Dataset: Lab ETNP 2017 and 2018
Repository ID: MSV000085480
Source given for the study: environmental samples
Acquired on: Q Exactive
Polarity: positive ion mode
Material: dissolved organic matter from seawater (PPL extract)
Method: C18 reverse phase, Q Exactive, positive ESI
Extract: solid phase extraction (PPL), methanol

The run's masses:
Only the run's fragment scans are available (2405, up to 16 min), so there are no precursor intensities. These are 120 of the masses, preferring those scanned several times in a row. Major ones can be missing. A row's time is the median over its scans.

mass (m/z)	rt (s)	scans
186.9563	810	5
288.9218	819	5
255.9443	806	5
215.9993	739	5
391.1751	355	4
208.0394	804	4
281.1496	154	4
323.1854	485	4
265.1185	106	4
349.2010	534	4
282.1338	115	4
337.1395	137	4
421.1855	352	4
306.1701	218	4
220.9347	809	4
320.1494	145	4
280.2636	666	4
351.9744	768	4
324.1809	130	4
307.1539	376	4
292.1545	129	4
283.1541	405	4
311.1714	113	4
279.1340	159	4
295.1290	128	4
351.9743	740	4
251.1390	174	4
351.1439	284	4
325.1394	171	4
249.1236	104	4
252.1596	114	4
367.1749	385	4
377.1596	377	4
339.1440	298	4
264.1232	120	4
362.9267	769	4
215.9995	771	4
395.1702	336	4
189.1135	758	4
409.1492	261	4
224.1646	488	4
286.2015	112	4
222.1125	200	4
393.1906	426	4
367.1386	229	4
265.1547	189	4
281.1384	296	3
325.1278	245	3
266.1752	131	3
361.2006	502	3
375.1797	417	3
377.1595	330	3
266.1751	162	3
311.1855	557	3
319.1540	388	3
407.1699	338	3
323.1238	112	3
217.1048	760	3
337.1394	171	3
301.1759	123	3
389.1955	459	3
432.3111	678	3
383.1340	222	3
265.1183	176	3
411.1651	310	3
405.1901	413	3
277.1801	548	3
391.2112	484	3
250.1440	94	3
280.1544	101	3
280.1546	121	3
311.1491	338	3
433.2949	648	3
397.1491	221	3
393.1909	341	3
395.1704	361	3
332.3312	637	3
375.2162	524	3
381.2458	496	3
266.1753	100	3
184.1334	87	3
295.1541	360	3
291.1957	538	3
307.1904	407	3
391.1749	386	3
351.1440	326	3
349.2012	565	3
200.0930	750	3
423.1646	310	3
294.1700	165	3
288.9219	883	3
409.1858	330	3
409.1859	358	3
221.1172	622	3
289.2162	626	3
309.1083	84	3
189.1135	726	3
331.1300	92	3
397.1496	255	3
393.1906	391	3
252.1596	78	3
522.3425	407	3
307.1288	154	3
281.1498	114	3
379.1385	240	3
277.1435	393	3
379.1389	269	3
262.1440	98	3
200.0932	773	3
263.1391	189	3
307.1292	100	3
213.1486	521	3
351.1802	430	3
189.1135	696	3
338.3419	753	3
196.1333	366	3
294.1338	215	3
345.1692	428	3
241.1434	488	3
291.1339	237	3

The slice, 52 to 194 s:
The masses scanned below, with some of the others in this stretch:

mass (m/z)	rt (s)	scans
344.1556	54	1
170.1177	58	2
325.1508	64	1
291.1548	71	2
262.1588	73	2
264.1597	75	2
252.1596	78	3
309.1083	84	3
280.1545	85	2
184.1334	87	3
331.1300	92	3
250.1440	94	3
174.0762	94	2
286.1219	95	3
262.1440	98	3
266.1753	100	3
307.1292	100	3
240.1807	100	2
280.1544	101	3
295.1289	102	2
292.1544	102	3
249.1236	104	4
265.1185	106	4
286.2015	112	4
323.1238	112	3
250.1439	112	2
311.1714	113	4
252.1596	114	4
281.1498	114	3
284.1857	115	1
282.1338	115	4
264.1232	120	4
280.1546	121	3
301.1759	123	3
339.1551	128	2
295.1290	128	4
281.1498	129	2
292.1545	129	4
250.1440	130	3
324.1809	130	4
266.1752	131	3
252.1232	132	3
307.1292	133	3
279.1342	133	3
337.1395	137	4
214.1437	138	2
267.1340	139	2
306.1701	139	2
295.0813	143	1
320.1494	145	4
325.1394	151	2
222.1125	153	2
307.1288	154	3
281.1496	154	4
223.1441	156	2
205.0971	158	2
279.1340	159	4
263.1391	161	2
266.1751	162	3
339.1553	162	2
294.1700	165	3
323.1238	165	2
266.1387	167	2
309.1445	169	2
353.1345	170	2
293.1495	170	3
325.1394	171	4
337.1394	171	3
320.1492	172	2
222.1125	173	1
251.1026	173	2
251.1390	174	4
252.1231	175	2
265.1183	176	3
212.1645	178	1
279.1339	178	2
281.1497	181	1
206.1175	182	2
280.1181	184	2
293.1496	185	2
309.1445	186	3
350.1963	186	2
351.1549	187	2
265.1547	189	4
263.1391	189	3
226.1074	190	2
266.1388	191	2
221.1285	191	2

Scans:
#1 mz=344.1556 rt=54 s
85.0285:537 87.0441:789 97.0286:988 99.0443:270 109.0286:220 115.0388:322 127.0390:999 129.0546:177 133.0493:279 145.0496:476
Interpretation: Likely formula C12H22O10 ([M+NH4]+, ion C12H26NO10+). Estimated probability 0.99. Class: Organooxygen compounds.
Peak assignments: m/z 85.0285 C4H5O2+; m/z 87.0441 C4H7O2+; m/z 97.0286 C5H5O2+; m/z 99.0443 C5H7O2+; m/z 109.0286 C6H5O2+; m/z 115.0388 C5H7O3+; m/z 127.0390 C6H7O3+; m/z 129.0546 C6H9O3+; m/z 133.0493 C5H9O4+; m/z 145.0496 C6H9O4+

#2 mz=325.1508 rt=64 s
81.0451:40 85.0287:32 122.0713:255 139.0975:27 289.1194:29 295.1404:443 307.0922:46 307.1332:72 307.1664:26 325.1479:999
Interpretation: Losses from the precursor: CH2O to 295.1404, C8H13NO5 to 122.0713. By mass alone: 139.0975 C6H11N4+, 122.0713 C6H8N3+, 85.0287 C4H5O2+, 81.0451 C4H5N2+. Ranked ion formulas (unconfirmed): C14H21N4O5+ 0.32. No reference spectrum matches.

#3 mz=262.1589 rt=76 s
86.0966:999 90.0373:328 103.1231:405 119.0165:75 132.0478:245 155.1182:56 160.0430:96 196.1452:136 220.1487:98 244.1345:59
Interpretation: Likely formula C11H23N3O2S ([M+H]+, ion C11H24N3O2S+). Estimated probability 0.99. Class: Carboxylic acids and derivatives.
Ranked candidates for C11H23N3O2S [M+H]+: CSCC(NC(C)=O)C(=O)NCCCCCN (in silico) (0.17); none of these (0.83)
Peak assignments: m/z 86.0966 C5H12N+; m/z 90.0373 C3H8NS+; m/z 103.1231 C5H15N2+; m/z 119.0165 C4H7O2S+; m/z 132.0478 C5H10NOS+; m/z 155.1182 C8H15N2O+; m/z 160.0430 C6H10NO2S+; m/z 196.1452 C10H18N3O+; m/z 220.1487 C9H22N3OS+

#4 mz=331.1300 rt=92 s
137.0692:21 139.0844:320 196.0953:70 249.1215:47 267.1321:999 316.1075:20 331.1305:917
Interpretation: Likely formula C12H24N2O5S ([M+Na]+, ion C12H24N2NaO5S+). Estimated probability 0.87.
Ranked candidates for C12H24N2O5S [M+Na]+: C[S+]([O-])CCNC(=O)CCNC(=O)C(O)C(C)(C)CO (in silico) (0.14); none of these (0.86)
Peak assignments: m/z 139.0844 C5H12N2NaO+; m/z 196.0953 C8H15NNaO3+; m/z 267.1321 C11H20N2NaO4+; m/z 331.1305 C12H24N2NaO5S+ (precursor)

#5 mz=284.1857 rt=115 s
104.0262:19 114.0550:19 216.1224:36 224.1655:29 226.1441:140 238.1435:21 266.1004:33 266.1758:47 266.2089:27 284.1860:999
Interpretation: The ion is C15H26NO4+. Estimated probability 0.91.
Peak assignments: m/z 104.0262 C7H4O+•; m/z 114.0550 C5H8NO2+; m/z 216.1224 C10H18NO4+; m/z 224.1655 C13H22NO2+; m/z 226.1441 C12H20NO3+; m/z 238.1435 C13H20NO3+; m/z 266.1758 C15H24NO3+; m/z 284.1860 C15H26NO4+ (precursor)

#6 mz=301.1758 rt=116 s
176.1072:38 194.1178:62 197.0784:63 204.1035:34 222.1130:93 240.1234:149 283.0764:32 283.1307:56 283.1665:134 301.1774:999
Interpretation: The ion is C14H25N2O5+. A better scan would help confirm this. Estimated probability 0.92.
Peak assignments: m/z 176.1072 C11H14NO+; m/z 194.1178 C11H16NO2+; m/z 222.1130 C12H16NO3+; m/z 240.1234 C12H18NO4+; m/z 301.1774 C14H25N2O5+ (precursor)

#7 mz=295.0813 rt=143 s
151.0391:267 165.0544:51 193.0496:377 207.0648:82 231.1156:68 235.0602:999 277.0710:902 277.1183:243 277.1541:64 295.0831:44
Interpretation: Likely formula C14H14O7 ([M+H]+, ion C14H15O7+). Estimated probability 0.87.
Peak assignments: m/z 151.0391 C8H7O3+; m/z 165.0544 C9H9O3+; m/z 193.0496 C10H9O4+; m/z 207.0648 C11H11O4+; m/z 235.0602 C12H11O5+; m/z 277.0710 C14H13O6+; m/z 295.0831 C14H15O7+ (precursor)

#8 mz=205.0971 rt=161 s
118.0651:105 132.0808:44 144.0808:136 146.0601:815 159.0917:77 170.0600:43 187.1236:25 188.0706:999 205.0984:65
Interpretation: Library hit: Tryptophan; C11H12N2O2; [M+H]+; NC(Cc1c[nH]c2ccccc12)C(=O)O. The spectrum does not separate it from O=C(O)CNCc1c[nH]c2ccccc12.
Peak assignments: m/z 118.0651 C8H8N+; m/z 132.0808 C9H10N+; m/z 144.0808 C10H10N+; m/z 146.0601 C9H8NO+; m/z 159.0917 C10H11N2+; m/z 170.0600 C11H8NO+; m/z 188.0706 C11H10NO2+; m/z 205.0984 C11H13N2O2+ (precursor)

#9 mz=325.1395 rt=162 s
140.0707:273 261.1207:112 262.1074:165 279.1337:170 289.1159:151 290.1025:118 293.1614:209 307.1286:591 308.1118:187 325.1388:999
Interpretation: The ion is C15H21N2O6+. Estimated probability 0.99.
Peak assignments: m/z 140.0707 C7H10NO2+; m/z 262.1074 C14H16NO4+; m/z 279.1337 C14H19N2O4+; m/z 290.1025 C15H16NO5+; m/z 307.1286 C15H19N2O5+; m/z 325.1388 C15H21N2O6+ (precursor)

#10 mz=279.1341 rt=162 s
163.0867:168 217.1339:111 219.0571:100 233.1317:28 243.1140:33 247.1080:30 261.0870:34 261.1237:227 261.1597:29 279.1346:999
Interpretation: The ion is C14H19N2O4+. Estimated probability 0.91.
Peak assignments: m/z 163.0867 C9H11N2O+; m/z 217.1339 C13H17N2O+; m/z 247.1080 C13H15N2O3+; m/z 261.1237 C14H17N2O3+; m/z 279.1346 C14H19N2O4+ (precursor)

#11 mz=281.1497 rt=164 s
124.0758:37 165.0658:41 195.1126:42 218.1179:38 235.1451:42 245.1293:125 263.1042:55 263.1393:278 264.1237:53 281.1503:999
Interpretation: Best ion formula, uncertain: C14H21N2O4+. Estimated probability 0.90.
Peak assignments: m/z 124.0758 C7H10NO+; m/z 165.0658 C8H9N2O2+; m/z 195.1126 C10H15N2O2+; m/z 218.1179 C13H16NO2+; m/z 235.1451 C13H19N2O2+; m/z 245.1293 C14H17N2O2+; m/z 263.1393 C14H19N2O3+; m/z 264.1237 C14H18NO4+; m/z 281.1503 C14H21N2O4+ (precursor)

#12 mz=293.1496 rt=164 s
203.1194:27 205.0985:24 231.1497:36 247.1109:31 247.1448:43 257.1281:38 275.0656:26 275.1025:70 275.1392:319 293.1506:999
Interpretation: The ion is C15H21N2O4+. Possibly formed in the source. Estimated probability 1.00.
Peak assignments: m/z 231.1497 C14H19N2O+; m/z 247.1448 C14H19N2O2+; m/z 257.1281 C15H17N2O2+; m/z 275.1392 C15H19N2O3+; m/z 293.1506 C15H21N2O4+ (precursor)

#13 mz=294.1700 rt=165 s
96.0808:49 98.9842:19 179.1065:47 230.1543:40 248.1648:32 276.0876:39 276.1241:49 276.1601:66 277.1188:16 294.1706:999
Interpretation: The ion is C16H24NO4+. Estimated probability 1.00.
Peak assignments: m/z 96.0808 C6H10N+; m/z 179.1065 C11H15O2+; m/z 230.1543 C15H20NO+; m/z 248.1648 C15H22NO2+; m/z 276.1601 C16H22NO3+; m/z 294.1706 C16H24NO4+ (precursor)

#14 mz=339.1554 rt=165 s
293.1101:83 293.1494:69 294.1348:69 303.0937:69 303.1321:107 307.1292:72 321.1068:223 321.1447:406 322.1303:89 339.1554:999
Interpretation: The ion is C16H23N2O6+. Estimated probability 0.94.
Ranked candidates for C16H22N2O6 [M+H]+: Pyriferine b, C=C1CCC(OC)C(=O)C1=C(O)C1(C)NC(=O)CCC(N)C(=O)O1 (0.13); none of these (0.87)
Peak assignments: m/z 293.1494 C15H21N2O4+; m/z 294.1348 C15H20NO5+; m/z 307.1292 C15H19N2O5+; m/z 321.1447 C16H21N2O5+; m/z 339.1554 C16H23N2O6+ (precursor)

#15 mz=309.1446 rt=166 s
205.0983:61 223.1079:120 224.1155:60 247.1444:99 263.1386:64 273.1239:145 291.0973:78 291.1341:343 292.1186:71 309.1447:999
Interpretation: The ion is C15H21N2O5+. Estimated probability 0.99.
Peak assignments: m/z 223.1079 C11H15N2O3+; m/z 224.1155 C11H16N2O3+•; m/z 247.1444 C14H19N2O2+; m/z 263.1386 C14H19N2O3+; m/z 273.1239 C15H17N2O3+; m/z 291.1341 C15H19N2O4+; m/z 292.1186 C15H18NO5+; m/z 309.1447 C15H21N2O5+ (precursor)

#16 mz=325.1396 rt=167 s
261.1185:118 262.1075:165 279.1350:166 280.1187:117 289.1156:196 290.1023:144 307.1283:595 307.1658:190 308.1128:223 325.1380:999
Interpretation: The ion is C15H21N2O6+. Estimated probability 0.99.
Peak assignments: m/z 262.1075 C14H16NO4+; m/z 279.1350 C14H19N2O4+; m/z 280.1187 C14H18NO5+; m/z 290.1023 C15H16NO5+; m/z 307.1283 C15H19N2O5+; m/z 308.1128 C15H18NO6+; m/z 325.1380 C15H21N2O6+ (precursor)

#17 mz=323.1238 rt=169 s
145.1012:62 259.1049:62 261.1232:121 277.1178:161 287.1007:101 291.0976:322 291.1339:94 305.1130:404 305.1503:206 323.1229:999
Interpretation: The ion is C15H19N2O6+. Estimated probability 0.99.
Peak assignments: m/z 259.1049 C11H17NO6+•; m/z 261.1232 C14H17N2O3+; m/z 277.1178 C14H17N2O4+; m/z 291.0976 C14H15N2O5+; m/z 305.1130 C15H17N2O5+; m/z 323.1229 C15H19N2O6+ (precursor)

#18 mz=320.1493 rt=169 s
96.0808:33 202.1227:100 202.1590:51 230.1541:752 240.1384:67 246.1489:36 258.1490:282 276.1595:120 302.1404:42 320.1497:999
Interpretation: The ion is C17H22NO5+. Estimated probability 0.98.
Peak assignments: m/z 96.0808 C6H10N+; m/z 202.1227 C13H16NO+; m/z 202.1590 C14H20N+; m/z 230.1541 C15H20NO+; m/z 240.1384 C16H18NO+; m/z 246.1489 C15H20NO2+; m/z 258.1490 C16H20NO2+; m/z 276.1595 C16H22NO3+; m/z 320.1497 C17H22NO5+ (precursor)

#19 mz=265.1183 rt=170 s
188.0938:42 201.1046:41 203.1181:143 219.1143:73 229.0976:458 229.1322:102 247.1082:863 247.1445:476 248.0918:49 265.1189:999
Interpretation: The ion is C13H17N2O4+. Estimated probability 0.99.
Peak assignments: m/z 203.1181 C12H15N2O+; m/z 229.0976 C13H13N2O2+; m/z 247.1082 C13H15N2O3+; m/z 248.0918 C13H14NO4+; m/z 265.1189 C13H17N2O4+ (precursor)

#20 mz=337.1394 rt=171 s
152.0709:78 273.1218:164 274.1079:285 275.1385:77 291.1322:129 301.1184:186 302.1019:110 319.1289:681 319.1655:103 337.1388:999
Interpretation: The ion is C16H21N2O6+. Estimated probability 0.99.
Peak assignments: m/z 152.0709 C8H10NO2+; m/z 273.1218 C12H19NO6+•; m/z 274.1079 C15H16NO4+; m/z 275.1385 C15H19N2O3+; m/z 301.1184 C16H17N2O4+; m/z 302.1019 C16H16NO5+; m/z 319.1289 C16H19N2O5+; m/z 337.1388 C16H21N2O6+ (precursor)

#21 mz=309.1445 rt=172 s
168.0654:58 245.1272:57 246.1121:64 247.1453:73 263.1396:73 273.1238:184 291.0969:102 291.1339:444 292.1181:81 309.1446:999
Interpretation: The ion is C15H21N2O5+. Estimated probability 0.99.
Peak assignments: m/z 168.0654 C8H10NO3+; m/z 246.1121 C14H16NO3+; m/z 263.1396 C14H19N2O3+; m/z 273.1238 C15H17N2O3+; m/z 291.1339 C15H19N2O4+; m/z 292.1181 C15H18NO5+; m/z 309.1446 C15H21N2O5+ (precursor)

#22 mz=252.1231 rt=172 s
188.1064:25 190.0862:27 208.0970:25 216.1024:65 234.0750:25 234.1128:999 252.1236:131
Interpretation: Likely formula C13H17NO4 ([M+H]+, ion C13H18NO4+). Estimated probability 0.96.
Peak assignments: m/z 216.1024 C13H14NO2+; m/z 234.1128 C13H16NO3+; m/z 252.1236 C13H18NO4+ (precursor)

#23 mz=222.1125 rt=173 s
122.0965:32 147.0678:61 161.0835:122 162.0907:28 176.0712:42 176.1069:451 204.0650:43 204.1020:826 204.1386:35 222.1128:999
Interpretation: Likely formula C12H15NO3 ([M+H]+, ion C12H16NO3+). Estimated probability 0.92.
Peak assignments: m/z 161.0835 C10H11NO+•; m/z 176.0712 C10H10NO2+; m/z 176.1069 C11H14NO+; m/z 204.1020 C12H14NO2+; m/z 222.1128 C12H16NO3+ (precursor)

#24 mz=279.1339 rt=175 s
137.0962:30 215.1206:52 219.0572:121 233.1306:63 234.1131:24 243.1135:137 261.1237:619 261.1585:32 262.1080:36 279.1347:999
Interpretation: The ion is C14H19N2O4+. Estimated probability 0.95.
Peak assignments: m/z 137.0962 C9H13O+; m/z 243.1135 C14H15N2O2+; m/z 261.1237 C14H17N2O3+; m/z 262.1080 C14H16NO4+; m/z 279.1347 C14H19N2O4+ (precursor)

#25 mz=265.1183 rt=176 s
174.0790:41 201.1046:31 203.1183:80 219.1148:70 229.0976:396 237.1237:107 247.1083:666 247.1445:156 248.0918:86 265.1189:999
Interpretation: The ion is C13H17N2O4+. Estimated probability 0.99.
Peak assignments: m/z 203.1183 C12H15N2O+; m/z 229.0976 C13H13N2O2+; m/z 237.1237 C12H17N2O3+; m/z 247.1083 C13H15N2O3+; m/z 248.0918 C13H14NO4+; m/z 265.1189 C13H17N2O4+ (precursor)

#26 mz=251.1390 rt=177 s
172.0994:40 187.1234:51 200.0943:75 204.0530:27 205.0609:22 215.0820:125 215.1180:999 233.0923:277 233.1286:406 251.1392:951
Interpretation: Best ion formula, uncertain: C13H19N2O3+. Estimated probability 0.70.
Ranked candidates for C13H18N2O3 [M+H]+: Cladosin C (major tautomer), CC(C)=C1NC(=O)C(C(=N)C=CCC(C)O)=C1O (0.26); none of these (0.74)
Peak assignments: m/z 187.1234 C12H15N2+; m/z 215.1180 C13H15N2O+; m/z 233.1286 C13H17N2O2+; m/z 251.1392 C13H19N2O3+ (precursor)

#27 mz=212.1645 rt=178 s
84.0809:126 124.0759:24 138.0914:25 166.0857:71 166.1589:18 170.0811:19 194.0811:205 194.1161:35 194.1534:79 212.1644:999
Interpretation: The ion is C12H22NO2+.

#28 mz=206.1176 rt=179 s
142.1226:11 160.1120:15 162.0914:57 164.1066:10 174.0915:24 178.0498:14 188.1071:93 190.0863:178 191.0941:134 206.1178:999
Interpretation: The ion is C12H16NO2+. Estimated probability 1.00.
Peak assignments: m/z 160.1120 C11H14N+; m/z 162.0914 C10H12NO+; m/z 164.1066 C10H14NO+; m/z 174.0915 C11H12NO+; m/z 188.1071 C12H14NO+; m/z 190.0863 C11H12NO2+; m/z 191.0941 C11H13NO2+•; m/z 206.1178 C12H16NO2+ (precursor)

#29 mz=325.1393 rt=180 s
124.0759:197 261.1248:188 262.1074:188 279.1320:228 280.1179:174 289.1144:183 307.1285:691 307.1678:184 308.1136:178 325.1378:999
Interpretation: The ion is C15H21N2O6+. Estimated probability 0.99.
Peak assignments: m/z 124.0759 C7H10NO+; m/z 262.1074 C14H16NO4+; m/z 280.1179 C14H18NO5+; m/z 307.1285 C15H19N2O5+; m/z 308.1136 C15H18NO6+; m/z 325.1378 C15H21N2O6+ (precursor)

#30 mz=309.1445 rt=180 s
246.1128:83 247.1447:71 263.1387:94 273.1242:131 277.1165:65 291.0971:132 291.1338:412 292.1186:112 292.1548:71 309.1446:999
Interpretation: The ion is C15H21N2O5+. Estimated probability 0.99.
Peak assignments: m/z 246.1128 C14H16NO3+; m/z 247.1447 C14H19N2O2+; m/z 263.1387 C14H19N2O3+; m/z 273.1242 C15H17N2O3+; m/z 291.1338 C15H19N2O4+; m/z 292.1186 C15H18NO5+; m/z 309.1446 C15H21N2O5+ (precursor)

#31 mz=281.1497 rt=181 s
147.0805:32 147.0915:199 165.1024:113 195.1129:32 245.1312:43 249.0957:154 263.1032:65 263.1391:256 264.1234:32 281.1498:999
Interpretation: The ion is C14H21N2O4+. Estimated probability 0.94.
Peak assignments: m/z 147.0805 C10H11O+; m/z 147.0915 C9H11N2+; m/z 165.1024 C9H13N2O+; m/z 195.1129 C10H15N2O2+; m/z 263.1391 C14H19N2O3+; m/z 264.1234 C14H18NO4+; m/z 281.1498 C14H21N2O4+ (precursor)

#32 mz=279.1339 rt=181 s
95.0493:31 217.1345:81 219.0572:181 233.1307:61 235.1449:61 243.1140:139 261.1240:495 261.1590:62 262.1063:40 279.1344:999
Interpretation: The ion is C14H19N2O4+. Estimated probability 0.95.
Peak assignments: m/z 95.0493 C6H7O+; m/z 217.1345 C13H17N2O+; m/z 235.1449 C13H19N2O2+; m/z 261.1240 C14H17N2O3+; m/z 279.1344 C14H19N2O4+ (precursor)

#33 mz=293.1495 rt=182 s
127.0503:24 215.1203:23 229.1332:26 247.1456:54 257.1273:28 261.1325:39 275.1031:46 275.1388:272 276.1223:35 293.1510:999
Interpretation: The ion is C15H21N2O4+. Estimated probability 1.00.
Peak assignments: m/z 127.0503 C5H7N2O2+; m/z 229.1332 C14H17N2O+; m/z 275.1388 C15H19N2O3+; m/z 276.1223 C15H18NO4+; m/z 293.1510 C15H21N2O4+ (precursor)

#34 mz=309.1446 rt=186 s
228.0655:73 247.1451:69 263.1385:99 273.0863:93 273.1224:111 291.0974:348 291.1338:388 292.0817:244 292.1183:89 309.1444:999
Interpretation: The ion is C15H21N2O5+. Estimated probability 0.99.
Peak assignments: m/z 228.0655 C13H10NO3+; m/z 247.1451 C14H19N2O2+; m/z 263.1385 C14H19N2O3+; m/z 291.1338 C15H19N2O4+; m/z 292.1183 C15H18NO5+; m/z 309.1444 C15H21N2O5+ (precursor)

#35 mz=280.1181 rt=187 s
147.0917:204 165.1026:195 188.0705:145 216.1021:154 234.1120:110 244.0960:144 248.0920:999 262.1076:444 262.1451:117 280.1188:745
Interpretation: The ion is C14H18NO5+. Estimated probability 1.00.
Peak assignments: m/z 188.0705 C11H10NO2+; m/z 216.1021 C13H14NO2+; m/z 234.1120 C13H16NO3+; m/z 244.0960 C14H14NO3+; m/z 248.0920 C13H14NO4+; m/z 262.1076 C14H16NO4+; m/z 280.1188 C14H18NO5+ (precursor)

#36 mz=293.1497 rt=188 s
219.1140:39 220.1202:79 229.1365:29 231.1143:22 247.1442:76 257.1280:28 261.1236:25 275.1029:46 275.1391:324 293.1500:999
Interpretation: The ion is C15H21N2O4+. Estimated probability 1.00.
Peak assignments: m/z 220.1202 C12H16N2O2+•; m/z 247.1442 C14H19N2O2+; m/z 257.1280 C15H17N2O2+; m/z 261.1236 C14H17N2O3+; m/z 275.1391 C15H19N2O3+; m/z 293.1500 C15H21N2O4+ (precursor)

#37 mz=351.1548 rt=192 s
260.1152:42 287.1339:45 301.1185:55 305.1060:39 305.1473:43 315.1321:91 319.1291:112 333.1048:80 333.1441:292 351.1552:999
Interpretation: Best ion formula, uncertain: C17H23N2O6+. Estimated probability 0.85.
Peak assignments: m/z 260.1152 C14H16N2O3+•; m/z 301.1185 C16H17N2O4+; m/z 319.1291 C16H19N2O5+; m/z 333.1441 C17H21N2O5+; m/z 351.1552 C17H23N2O6+ (precursor)

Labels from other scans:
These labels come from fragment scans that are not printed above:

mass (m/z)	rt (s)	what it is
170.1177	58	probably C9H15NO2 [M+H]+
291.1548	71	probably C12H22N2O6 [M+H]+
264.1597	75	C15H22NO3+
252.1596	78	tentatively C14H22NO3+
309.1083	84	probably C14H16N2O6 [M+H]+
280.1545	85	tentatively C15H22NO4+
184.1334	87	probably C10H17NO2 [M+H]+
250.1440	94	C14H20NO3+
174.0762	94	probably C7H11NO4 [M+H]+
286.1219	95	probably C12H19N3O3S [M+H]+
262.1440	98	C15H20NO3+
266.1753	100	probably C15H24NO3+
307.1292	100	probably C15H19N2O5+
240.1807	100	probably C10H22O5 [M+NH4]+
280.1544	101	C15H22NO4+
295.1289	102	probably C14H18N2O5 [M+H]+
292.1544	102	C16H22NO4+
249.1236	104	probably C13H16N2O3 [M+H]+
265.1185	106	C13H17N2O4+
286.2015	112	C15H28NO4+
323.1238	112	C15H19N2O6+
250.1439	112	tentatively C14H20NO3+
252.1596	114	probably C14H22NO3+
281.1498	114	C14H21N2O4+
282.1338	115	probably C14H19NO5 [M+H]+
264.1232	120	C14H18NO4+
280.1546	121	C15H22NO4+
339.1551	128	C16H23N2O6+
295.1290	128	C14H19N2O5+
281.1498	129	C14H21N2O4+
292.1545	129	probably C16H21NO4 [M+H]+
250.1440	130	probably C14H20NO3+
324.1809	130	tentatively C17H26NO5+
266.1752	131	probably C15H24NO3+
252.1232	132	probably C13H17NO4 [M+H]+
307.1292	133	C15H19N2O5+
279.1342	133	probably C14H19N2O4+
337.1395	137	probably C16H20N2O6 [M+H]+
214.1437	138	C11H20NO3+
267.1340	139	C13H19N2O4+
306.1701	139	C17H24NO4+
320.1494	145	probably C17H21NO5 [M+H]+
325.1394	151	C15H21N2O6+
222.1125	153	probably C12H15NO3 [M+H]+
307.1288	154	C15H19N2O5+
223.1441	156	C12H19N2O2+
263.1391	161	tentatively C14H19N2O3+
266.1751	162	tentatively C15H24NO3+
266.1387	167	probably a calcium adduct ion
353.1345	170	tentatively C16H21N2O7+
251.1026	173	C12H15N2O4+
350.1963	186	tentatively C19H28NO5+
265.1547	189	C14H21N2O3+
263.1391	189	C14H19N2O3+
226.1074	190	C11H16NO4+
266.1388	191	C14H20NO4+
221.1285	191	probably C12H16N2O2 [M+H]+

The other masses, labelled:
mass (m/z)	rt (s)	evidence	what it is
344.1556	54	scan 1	probably C12H22O10 [M+NH4]+
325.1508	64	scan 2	unlabelled
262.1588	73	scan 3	probably C11H23N3O2S [M+H]+
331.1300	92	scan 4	probably C12H24N2O5S [M+Na]+
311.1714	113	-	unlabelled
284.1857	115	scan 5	C15H26NO4+
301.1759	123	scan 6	probably C14H25N2O5+
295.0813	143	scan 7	probably C14H14O7 [M+H]+
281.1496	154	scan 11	tentatively C14H21N2O4+
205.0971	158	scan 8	putatively Tryptophan or an isomer, C11H12N2O2 [M+H]+
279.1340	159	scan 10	C14H19N2O4+
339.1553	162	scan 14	C16H23N2O6+
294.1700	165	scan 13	C16H24NO4+
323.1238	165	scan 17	C15H19N2O6+
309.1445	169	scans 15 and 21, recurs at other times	C15H21N2O5+ (perhaps background, or a peak's tail)
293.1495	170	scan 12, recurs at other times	C15H21N2O4+ (perhaps background, or a peak's tail)
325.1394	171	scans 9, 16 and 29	C15H21N2O6+
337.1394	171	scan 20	C16H21N2O6+
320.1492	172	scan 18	C17H22NO5+
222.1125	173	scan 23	probably C12H15NO3 [M+H]+
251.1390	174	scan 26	tentatively C13H19N2O3+
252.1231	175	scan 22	probably C13H17NO4 [M+H]+
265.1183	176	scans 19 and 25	C13H17N2O4+
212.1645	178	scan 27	probably C12H22NO2+
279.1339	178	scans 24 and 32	C14H19N2O4+
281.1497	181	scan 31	C14H21N2O4+
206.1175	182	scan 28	C12H16NO2+
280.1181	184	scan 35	C14H18NO5+
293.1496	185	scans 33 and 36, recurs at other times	C15H21N2O4+ (perhaps background, or a peak's tail)
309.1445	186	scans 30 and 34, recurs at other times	C15H21N2O5+ (perhaps background, or a peak's tail)
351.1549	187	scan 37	tentatively C17H23N2O6+